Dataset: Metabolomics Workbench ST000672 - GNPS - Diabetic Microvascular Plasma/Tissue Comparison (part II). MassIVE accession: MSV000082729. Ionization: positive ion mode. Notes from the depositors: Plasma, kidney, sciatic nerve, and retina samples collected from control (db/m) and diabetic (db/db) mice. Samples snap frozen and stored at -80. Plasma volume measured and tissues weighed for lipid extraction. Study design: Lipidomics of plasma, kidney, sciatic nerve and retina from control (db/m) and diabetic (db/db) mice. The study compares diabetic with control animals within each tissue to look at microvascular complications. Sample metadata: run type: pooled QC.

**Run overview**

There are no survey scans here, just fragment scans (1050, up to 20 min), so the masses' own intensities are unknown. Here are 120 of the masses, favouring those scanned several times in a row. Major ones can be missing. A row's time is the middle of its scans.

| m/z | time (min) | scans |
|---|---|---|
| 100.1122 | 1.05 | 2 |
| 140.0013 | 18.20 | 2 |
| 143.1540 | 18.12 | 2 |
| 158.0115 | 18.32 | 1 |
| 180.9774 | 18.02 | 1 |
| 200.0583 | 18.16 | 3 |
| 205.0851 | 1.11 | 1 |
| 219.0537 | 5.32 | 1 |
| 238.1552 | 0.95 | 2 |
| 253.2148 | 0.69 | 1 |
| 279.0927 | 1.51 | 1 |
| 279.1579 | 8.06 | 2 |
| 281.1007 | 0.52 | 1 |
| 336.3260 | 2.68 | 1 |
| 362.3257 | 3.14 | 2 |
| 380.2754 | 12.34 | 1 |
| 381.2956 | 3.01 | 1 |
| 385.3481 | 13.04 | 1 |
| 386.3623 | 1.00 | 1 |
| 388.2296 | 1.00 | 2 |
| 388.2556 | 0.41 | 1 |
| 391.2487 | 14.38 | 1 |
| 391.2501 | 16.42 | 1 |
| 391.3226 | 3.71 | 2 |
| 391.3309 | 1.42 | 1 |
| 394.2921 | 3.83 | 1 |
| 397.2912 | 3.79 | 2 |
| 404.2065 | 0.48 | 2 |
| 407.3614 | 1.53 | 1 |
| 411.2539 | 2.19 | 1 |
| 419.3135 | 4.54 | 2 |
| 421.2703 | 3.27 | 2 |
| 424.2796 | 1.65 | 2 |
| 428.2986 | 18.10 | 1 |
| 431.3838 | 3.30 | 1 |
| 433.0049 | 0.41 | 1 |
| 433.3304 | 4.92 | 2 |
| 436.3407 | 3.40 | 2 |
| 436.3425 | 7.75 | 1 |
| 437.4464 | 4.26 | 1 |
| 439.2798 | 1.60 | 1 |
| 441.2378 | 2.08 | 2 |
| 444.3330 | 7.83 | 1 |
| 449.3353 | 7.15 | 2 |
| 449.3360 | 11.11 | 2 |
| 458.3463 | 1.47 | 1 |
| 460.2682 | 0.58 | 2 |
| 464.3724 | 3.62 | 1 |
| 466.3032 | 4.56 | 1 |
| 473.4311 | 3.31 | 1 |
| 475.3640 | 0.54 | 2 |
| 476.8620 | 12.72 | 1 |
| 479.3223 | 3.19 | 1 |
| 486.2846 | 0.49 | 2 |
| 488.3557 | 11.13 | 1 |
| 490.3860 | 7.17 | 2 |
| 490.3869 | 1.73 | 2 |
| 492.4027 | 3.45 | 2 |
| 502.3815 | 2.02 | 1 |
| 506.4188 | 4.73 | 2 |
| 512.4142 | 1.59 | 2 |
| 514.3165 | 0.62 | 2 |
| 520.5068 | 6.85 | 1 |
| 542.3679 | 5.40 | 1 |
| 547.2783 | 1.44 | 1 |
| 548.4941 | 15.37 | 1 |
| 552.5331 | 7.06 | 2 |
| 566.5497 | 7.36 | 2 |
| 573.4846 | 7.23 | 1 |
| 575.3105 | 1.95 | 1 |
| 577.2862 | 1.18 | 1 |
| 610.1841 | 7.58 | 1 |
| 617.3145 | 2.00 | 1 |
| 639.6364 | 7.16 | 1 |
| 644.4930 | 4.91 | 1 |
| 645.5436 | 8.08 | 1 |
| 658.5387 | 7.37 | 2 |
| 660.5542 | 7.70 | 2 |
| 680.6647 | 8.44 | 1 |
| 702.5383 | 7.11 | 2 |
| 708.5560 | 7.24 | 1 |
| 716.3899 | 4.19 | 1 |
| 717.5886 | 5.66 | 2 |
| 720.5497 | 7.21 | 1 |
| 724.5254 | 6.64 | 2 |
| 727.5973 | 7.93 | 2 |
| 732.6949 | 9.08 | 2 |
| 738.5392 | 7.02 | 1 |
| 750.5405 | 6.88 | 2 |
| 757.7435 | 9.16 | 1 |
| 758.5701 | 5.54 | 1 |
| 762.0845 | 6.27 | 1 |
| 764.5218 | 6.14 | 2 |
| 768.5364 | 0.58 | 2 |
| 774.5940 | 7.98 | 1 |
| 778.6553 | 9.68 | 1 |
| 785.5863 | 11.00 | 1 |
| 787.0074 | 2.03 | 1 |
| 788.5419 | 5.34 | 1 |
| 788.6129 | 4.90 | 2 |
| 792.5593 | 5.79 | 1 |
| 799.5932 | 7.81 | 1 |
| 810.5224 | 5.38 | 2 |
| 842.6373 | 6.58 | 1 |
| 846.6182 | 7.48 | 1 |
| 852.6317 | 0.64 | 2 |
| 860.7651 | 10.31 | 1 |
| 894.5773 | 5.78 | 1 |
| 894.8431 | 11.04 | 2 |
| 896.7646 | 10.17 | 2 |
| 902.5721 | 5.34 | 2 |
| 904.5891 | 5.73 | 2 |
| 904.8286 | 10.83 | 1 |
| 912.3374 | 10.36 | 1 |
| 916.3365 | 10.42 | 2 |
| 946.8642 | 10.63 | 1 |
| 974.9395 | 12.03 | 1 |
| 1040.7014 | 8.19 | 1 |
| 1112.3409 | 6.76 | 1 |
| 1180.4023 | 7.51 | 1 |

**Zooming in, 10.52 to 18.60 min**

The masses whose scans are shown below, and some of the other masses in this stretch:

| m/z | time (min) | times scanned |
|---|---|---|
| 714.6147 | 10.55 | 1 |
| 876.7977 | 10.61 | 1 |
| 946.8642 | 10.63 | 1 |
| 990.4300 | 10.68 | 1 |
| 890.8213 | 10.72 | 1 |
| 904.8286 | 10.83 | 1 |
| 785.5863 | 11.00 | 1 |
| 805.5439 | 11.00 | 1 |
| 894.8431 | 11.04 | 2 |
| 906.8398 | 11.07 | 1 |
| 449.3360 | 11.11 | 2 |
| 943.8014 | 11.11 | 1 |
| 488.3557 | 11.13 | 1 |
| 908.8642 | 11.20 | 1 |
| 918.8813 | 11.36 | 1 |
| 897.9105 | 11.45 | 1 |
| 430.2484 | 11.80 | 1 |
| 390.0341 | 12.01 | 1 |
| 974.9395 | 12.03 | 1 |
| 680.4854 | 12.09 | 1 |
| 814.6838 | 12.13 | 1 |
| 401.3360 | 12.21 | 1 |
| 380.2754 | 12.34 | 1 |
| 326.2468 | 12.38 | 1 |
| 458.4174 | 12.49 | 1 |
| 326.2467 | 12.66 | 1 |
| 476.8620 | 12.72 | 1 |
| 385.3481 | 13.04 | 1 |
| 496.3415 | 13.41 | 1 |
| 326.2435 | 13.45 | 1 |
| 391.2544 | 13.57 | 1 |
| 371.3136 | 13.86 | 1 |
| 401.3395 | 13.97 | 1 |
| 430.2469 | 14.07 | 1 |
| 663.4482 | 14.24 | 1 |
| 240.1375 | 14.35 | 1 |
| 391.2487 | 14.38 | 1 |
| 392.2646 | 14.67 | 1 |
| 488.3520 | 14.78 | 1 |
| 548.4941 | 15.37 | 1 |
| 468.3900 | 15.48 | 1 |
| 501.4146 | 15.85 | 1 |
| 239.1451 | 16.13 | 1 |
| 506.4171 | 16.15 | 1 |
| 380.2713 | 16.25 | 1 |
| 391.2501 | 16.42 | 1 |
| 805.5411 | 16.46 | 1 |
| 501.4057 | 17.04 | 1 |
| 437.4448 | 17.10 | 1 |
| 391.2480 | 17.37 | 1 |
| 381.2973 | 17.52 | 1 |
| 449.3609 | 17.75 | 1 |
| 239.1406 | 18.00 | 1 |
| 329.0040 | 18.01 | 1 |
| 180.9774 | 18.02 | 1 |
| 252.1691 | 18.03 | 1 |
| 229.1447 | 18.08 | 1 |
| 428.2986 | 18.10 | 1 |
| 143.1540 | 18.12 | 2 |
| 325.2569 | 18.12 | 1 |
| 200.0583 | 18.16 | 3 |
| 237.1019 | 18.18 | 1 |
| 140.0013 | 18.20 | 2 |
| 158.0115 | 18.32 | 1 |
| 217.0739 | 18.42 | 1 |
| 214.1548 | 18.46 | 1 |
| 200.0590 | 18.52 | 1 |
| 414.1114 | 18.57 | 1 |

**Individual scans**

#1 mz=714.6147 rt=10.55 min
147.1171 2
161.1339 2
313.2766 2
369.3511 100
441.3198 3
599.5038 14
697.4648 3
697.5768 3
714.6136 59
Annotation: Lipid: CE 22:6 (C49H76O2, [M+NH4]+).
Peaks:
- 369.3511 C27H45+
- 714.6136 C49H80NO2+ precursor

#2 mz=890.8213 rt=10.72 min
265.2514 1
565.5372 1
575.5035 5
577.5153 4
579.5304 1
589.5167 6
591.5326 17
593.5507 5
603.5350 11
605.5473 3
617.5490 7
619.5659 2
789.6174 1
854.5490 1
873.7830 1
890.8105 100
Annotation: Likely formula C56H104O6 ([M+NH4]+, ion C56H108NO6+). Estimated probability 1.00.
Peaks:
- 575.5035 C37H67O4+
- 577.5153 C37H69O4+
- 589.5167 C38H69O4+
- 591.5326 C38H71O4+
- 593.5507 C38H73O4+
- 603.5350 C39H71O4+
- 605.5473 C39H73O4+
- 617.5490 C40H73O4+
- 619.5659 C40H75O4+
- 890.8105 C56H108NO6+ precursor

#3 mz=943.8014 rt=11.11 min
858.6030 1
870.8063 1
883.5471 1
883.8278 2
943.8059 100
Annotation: Tentative composition C61H108NaO5+.

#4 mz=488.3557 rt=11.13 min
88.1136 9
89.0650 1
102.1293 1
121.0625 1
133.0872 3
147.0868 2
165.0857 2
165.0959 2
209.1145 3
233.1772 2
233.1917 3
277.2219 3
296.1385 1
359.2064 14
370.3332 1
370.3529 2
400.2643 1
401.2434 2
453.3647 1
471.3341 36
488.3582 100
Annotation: Tentative composition C26H50NO7+. The call may need more than this one scan. Estimated probability 0.71.
Peaks:
- 233.1917 C16H25O+
- 359.2064 C18H31O7+
- 471.3341 C26H47O7+
- 488.3582 C26H50NO7+ precursor
Structure candidates for C26H46O7 [M+NH4]+, most likely first:
- 47% CC(C)(C)CC(C)(C)c1ccc(OCCOCCOCCOCCOCCOCCO)cc1
- 53% other

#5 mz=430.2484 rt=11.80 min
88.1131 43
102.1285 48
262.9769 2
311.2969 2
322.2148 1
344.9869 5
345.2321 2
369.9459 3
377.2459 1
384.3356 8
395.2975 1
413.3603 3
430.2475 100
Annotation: Fragments with one fitting formula: 102.1285 C6H16N+, 88.1131 C5H14N+. Ranked ion formulas (unconfirmed): C27H32N3O2+, score 0.15.

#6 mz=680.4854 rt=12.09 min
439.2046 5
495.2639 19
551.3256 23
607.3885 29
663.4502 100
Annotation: Likely Tris(2,4-di-tert-butylphenyl)phosphate, CC(C)(C)c1ccc(OP(=O)(Oc2ccc(C(C)(C)C)cc2C(C)(C)C)Oc2ccc(C(C)(C)C)cc2C(C)(C)C)c(C(C)(C)C)c1 or a close isomer (C42H63O4P, [M+NH4]+). Estimated probability 0.75.
Peaks:
- 439.2046 C26H32O4P+
- 495.2639 C30H40O4P+
- 551.3256 C34H48O4P+
- 607.3885 C38H56O4P+
- 663.4502 C42H64O4P+
Structure candidates for C42H63O4P [M+NH4]+, most likely first:
- 36% Tris(2,4-di-tert-butylphenyl)phosphate, CC(C)(C)c1ccc(OP(=O)(Oc2ccc(C(C)(C)C)cc2C(C)(C)C)Oc2ccc(C(C)(C)C)cc2C(C)(C)C)c(C(C)(C)C)c1
- 64% other

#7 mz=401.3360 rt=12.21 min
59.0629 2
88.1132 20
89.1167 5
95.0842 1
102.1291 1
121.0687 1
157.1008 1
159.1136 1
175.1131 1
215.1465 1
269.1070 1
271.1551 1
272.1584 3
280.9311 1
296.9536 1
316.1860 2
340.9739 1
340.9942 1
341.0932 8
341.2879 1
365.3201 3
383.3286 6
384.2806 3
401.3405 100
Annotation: Mass differences fit H2O to 383.3286. Fragments with one fitting formula: 102.1291 C6H16N+, 88.1132 C5H14N+.

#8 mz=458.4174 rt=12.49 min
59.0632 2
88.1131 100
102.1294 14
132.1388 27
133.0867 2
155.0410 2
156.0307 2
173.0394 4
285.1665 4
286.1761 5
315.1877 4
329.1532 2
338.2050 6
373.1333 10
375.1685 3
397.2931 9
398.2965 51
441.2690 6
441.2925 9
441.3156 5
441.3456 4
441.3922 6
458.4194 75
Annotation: Fragments with one fitting formula: 132.1388 C7H18NO+, 88.1131 C5H14N+.

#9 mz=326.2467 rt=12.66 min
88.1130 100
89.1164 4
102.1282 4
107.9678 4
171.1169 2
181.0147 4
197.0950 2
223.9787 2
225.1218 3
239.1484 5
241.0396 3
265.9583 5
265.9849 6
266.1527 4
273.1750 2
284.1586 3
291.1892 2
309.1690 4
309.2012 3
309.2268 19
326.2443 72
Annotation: Fragments with one fitting formula: 88.1130 C5H14N+. Ranked ion formulas (unconfirmed): C22H32NO+, score 0.24.

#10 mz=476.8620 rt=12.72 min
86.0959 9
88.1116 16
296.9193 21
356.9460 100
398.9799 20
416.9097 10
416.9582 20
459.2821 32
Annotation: Fragments with one fitting formula: 88.1116 C5H14N+, 86.0959 C5H12N+.

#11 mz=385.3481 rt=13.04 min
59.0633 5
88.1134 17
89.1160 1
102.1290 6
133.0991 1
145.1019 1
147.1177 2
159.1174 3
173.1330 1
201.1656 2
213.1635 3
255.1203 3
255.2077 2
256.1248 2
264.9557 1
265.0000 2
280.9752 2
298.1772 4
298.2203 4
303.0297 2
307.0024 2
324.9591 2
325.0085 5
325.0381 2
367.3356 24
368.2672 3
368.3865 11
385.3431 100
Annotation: Fragments with one fitting formula: 173.1330 C13H17+, 159.1174 C12H15+, 147.1177 C11H15+, 145.1019 C11H13+, 102.1290 C6H16N+, 88.1134 C5H14N+.

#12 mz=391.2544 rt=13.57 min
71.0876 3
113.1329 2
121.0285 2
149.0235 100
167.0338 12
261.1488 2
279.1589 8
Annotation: Ranked ion formulas (unconfirmed): C22H35N2O4+, score 0.09.

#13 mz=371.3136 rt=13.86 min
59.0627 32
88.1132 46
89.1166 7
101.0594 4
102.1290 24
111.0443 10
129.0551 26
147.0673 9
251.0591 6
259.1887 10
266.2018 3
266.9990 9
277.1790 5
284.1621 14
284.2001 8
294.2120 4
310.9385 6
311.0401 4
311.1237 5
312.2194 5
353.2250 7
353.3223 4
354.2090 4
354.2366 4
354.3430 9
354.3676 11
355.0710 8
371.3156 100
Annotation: Fragments with one fitting formula: 102.1290 C6H16N+, 88.1132 C5H14N+.

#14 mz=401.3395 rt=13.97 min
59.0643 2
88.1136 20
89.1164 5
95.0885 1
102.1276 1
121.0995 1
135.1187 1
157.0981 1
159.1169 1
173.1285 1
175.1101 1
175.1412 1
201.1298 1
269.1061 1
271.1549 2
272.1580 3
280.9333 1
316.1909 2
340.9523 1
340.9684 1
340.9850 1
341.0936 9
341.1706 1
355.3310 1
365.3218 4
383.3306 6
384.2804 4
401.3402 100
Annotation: Tentative composition C27H45O2+. The call may need more than this one scan.

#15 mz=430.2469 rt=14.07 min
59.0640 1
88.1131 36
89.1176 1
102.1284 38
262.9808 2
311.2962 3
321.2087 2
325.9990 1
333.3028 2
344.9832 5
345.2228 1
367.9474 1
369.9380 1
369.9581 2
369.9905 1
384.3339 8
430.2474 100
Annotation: Fragments with one fitting formula: 102.1284 C6H16N+, 88.1131 C5H14N+. Ranked ion formulas (unconfirmed): C27H32N3O2+, score 0.29.

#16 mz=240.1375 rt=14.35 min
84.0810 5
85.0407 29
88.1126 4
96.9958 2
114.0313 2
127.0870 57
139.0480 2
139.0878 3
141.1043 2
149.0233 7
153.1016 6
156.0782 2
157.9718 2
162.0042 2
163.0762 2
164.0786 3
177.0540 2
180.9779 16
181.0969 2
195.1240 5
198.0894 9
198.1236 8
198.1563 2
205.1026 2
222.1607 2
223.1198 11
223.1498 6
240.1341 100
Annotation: Fragments with one fitting formula: 88.1126 C5H14N+, 84.0810 C5H10N+.

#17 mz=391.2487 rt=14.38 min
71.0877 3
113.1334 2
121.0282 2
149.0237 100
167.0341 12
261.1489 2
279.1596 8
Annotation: Ranked ion formulas (unconfirmed): C23H35O5+, score 0.28.

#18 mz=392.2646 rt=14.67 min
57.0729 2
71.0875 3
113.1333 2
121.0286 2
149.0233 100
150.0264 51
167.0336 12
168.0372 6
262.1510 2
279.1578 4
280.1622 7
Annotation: Tentative composition C19H38NO7+. The call may need more than this one scan. Estimated probability 0.53.
Peaks:
- 149.0233 C8H5O3+
- 167.0336 C8H7O4+

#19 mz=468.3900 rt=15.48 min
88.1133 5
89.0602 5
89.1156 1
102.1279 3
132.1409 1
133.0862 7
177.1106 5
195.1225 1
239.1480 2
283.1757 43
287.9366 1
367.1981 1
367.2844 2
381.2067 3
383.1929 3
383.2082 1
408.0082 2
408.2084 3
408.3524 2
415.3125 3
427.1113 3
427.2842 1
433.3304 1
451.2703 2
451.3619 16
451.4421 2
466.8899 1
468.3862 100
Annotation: Likely formula C24H50O7 ([M+NH4]+, ion C24H54NO7+). Estimated probability 0.93. Class: Organooxygen compounds.
Peaks:
- 239.1480 C10H23O6+
- 283.1757 C12H27O7+
- 451.3619 C24H51O7+
- 468.3862 C24H54NO7+ precursor
Structure candidates for C24H50O7 [M+NH4]+, most likely first:
- 26% Hexaethylene glycol monododecyl ether, CCCCCCCCCCCCOCCOCCOCCOCCOCCOCCO
- 4% CCCCCCCCCCC(C)OCCOCCOCCOCCOCCOCCO (in silico)
- 3% CCCCCCCC(CCCC)OCCOCCOCCOCCOCCOCCO
- 67% other

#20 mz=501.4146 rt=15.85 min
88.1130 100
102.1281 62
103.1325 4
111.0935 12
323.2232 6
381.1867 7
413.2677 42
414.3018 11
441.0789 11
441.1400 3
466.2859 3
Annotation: Fragments with one fitting formula: 102.1281 C6H16N+, 88.1130 C5H14N+.

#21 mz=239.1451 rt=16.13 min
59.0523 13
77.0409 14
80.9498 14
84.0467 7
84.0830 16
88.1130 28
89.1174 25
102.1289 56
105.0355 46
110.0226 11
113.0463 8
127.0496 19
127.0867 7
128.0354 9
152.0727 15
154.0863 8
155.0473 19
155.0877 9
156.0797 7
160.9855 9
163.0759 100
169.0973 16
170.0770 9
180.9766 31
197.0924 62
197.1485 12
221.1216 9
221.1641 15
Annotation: Fragments with one fitting formula: 102.1289 C6H16N+, 88.1130 C5H14N+.

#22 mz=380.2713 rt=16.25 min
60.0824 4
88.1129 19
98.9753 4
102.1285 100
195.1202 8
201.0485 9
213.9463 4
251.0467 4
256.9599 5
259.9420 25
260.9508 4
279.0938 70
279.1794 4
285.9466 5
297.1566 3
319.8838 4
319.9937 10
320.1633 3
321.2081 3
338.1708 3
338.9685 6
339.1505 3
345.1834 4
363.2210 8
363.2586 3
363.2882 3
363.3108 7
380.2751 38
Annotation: Fragments with one fitting formula: 102.1285 C6H16N+, 88.1129 C5H14N+.

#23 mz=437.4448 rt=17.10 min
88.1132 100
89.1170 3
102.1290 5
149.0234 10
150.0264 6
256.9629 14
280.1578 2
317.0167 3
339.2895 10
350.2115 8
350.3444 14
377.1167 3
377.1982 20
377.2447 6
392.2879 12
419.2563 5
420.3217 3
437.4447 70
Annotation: Fragments with one fitting formula: 88.1132 C5H14N+. Ranked ion formulas (unconfirmed): C28H57N2O+, score 0.17.

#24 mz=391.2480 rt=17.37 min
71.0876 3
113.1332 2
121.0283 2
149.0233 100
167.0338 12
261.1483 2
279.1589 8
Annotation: Ranked ion formulas (unconfirmed): C23H35O5+, score 0.37.

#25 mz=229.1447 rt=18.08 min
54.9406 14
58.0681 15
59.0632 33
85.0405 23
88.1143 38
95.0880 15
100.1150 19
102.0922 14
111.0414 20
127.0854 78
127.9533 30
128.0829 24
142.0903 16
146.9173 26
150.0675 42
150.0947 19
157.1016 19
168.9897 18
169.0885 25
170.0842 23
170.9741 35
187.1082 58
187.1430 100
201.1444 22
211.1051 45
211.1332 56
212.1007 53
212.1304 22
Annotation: Fragments with one fitting formula: 157.1016 C12H13+.

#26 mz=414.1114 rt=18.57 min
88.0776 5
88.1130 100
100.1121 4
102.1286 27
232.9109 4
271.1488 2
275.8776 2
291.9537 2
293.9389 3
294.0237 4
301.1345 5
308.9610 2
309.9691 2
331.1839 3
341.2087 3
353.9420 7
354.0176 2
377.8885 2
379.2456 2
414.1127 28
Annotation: Fragments with one fitting formula: 102.1286 C6H16N+, 88.1130 C5H14N+.

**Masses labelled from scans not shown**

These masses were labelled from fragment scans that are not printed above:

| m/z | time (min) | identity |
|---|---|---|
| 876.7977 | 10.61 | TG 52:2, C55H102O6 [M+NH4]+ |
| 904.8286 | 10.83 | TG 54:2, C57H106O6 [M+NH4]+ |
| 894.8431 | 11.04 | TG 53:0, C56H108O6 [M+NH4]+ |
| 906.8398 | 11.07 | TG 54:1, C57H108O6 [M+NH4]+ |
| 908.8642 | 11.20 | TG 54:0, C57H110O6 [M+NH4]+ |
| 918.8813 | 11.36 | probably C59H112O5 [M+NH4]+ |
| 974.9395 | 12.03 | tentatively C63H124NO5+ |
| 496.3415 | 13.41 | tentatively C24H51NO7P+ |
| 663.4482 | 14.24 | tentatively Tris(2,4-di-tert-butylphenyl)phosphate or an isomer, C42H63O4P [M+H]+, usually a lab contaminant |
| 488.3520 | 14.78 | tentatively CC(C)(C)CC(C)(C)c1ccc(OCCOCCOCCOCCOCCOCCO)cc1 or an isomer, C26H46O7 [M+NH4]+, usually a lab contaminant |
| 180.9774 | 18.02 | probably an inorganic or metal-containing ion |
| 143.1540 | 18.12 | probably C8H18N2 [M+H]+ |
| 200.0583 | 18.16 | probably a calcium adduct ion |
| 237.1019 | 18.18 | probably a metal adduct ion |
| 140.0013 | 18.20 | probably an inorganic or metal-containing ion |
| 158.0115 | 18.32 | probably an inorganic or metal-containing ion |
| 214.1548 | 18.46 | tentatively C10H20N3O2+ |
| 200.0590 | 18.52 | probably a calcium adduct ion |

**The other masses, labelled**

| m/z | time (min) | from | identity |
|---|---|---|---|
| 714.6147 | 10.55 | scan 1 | CE 22:6, C49H76O2 [M+NH4]+ |
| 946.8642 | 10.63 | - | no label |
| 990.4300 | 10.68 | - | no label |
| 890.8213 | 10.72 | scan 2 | probably C56H104O6 [M+NH4]+ |
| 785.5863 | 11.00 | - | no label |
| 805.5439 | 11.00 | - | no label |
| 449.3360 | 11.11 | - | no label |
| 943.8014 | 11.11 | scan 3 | tentatively C61H108NaO5+ |
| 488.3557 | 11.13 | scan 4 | tentatively C26H50NO7+ |
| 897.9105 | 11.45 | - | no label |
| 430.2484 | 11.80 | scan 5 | no label |
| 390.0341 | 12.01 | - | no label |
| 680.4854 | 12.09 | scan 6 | likely Tris(2,4-di-tert-butylphenyl)phosphate or an isomer, C42H63O4P [M+NH4]+, usually a lab contaminant |
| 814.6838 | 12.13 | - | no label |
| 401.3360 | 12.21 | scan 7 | no label |
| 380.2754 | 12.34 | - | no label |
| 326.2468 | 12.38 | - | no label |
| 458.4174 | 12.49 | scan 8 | no label |
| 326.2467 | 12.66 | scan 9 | no label |
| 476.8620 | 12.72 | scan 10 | no label |
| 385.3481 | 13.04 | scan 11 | no label |
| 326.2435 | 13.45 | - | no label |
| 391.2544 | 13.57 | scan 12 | no label |
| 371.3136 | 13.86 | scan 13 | no label |
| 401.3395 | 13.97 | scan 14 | tentatively C27H45O2+ |
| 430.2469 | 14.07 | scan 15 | no label |
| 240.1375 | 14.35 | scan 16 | no label |
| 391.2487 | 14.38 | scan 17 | no label |
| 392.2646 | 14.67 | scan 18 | tentatively C19H38NO7+ |
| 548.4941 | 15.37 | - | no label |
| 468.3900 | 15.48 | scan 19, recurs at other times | probably C24H50O7 [M+NH4]+ (perhaps background, or a peak's tail) |
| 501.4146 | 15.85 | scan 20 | no label |
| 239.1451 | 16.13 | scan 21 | no label |
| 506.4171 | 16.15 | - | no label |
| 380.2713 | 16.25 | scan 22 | no label |
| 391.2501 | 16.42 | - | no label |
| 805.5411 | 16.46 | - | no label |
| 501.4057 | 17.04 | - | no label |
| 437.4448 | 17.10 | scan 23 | no label |
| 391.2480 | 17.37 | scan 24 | no label |
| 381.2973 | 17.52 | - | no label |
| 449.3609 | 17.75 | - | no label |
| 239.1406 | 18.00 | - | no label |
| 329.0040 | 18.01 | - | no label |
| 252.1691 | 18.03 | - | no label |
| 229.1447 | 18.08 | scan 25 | no label |
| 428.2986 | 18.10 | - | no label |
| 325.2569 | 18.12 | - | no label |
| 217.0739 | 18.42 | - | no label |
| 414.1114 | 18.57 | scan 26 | no label |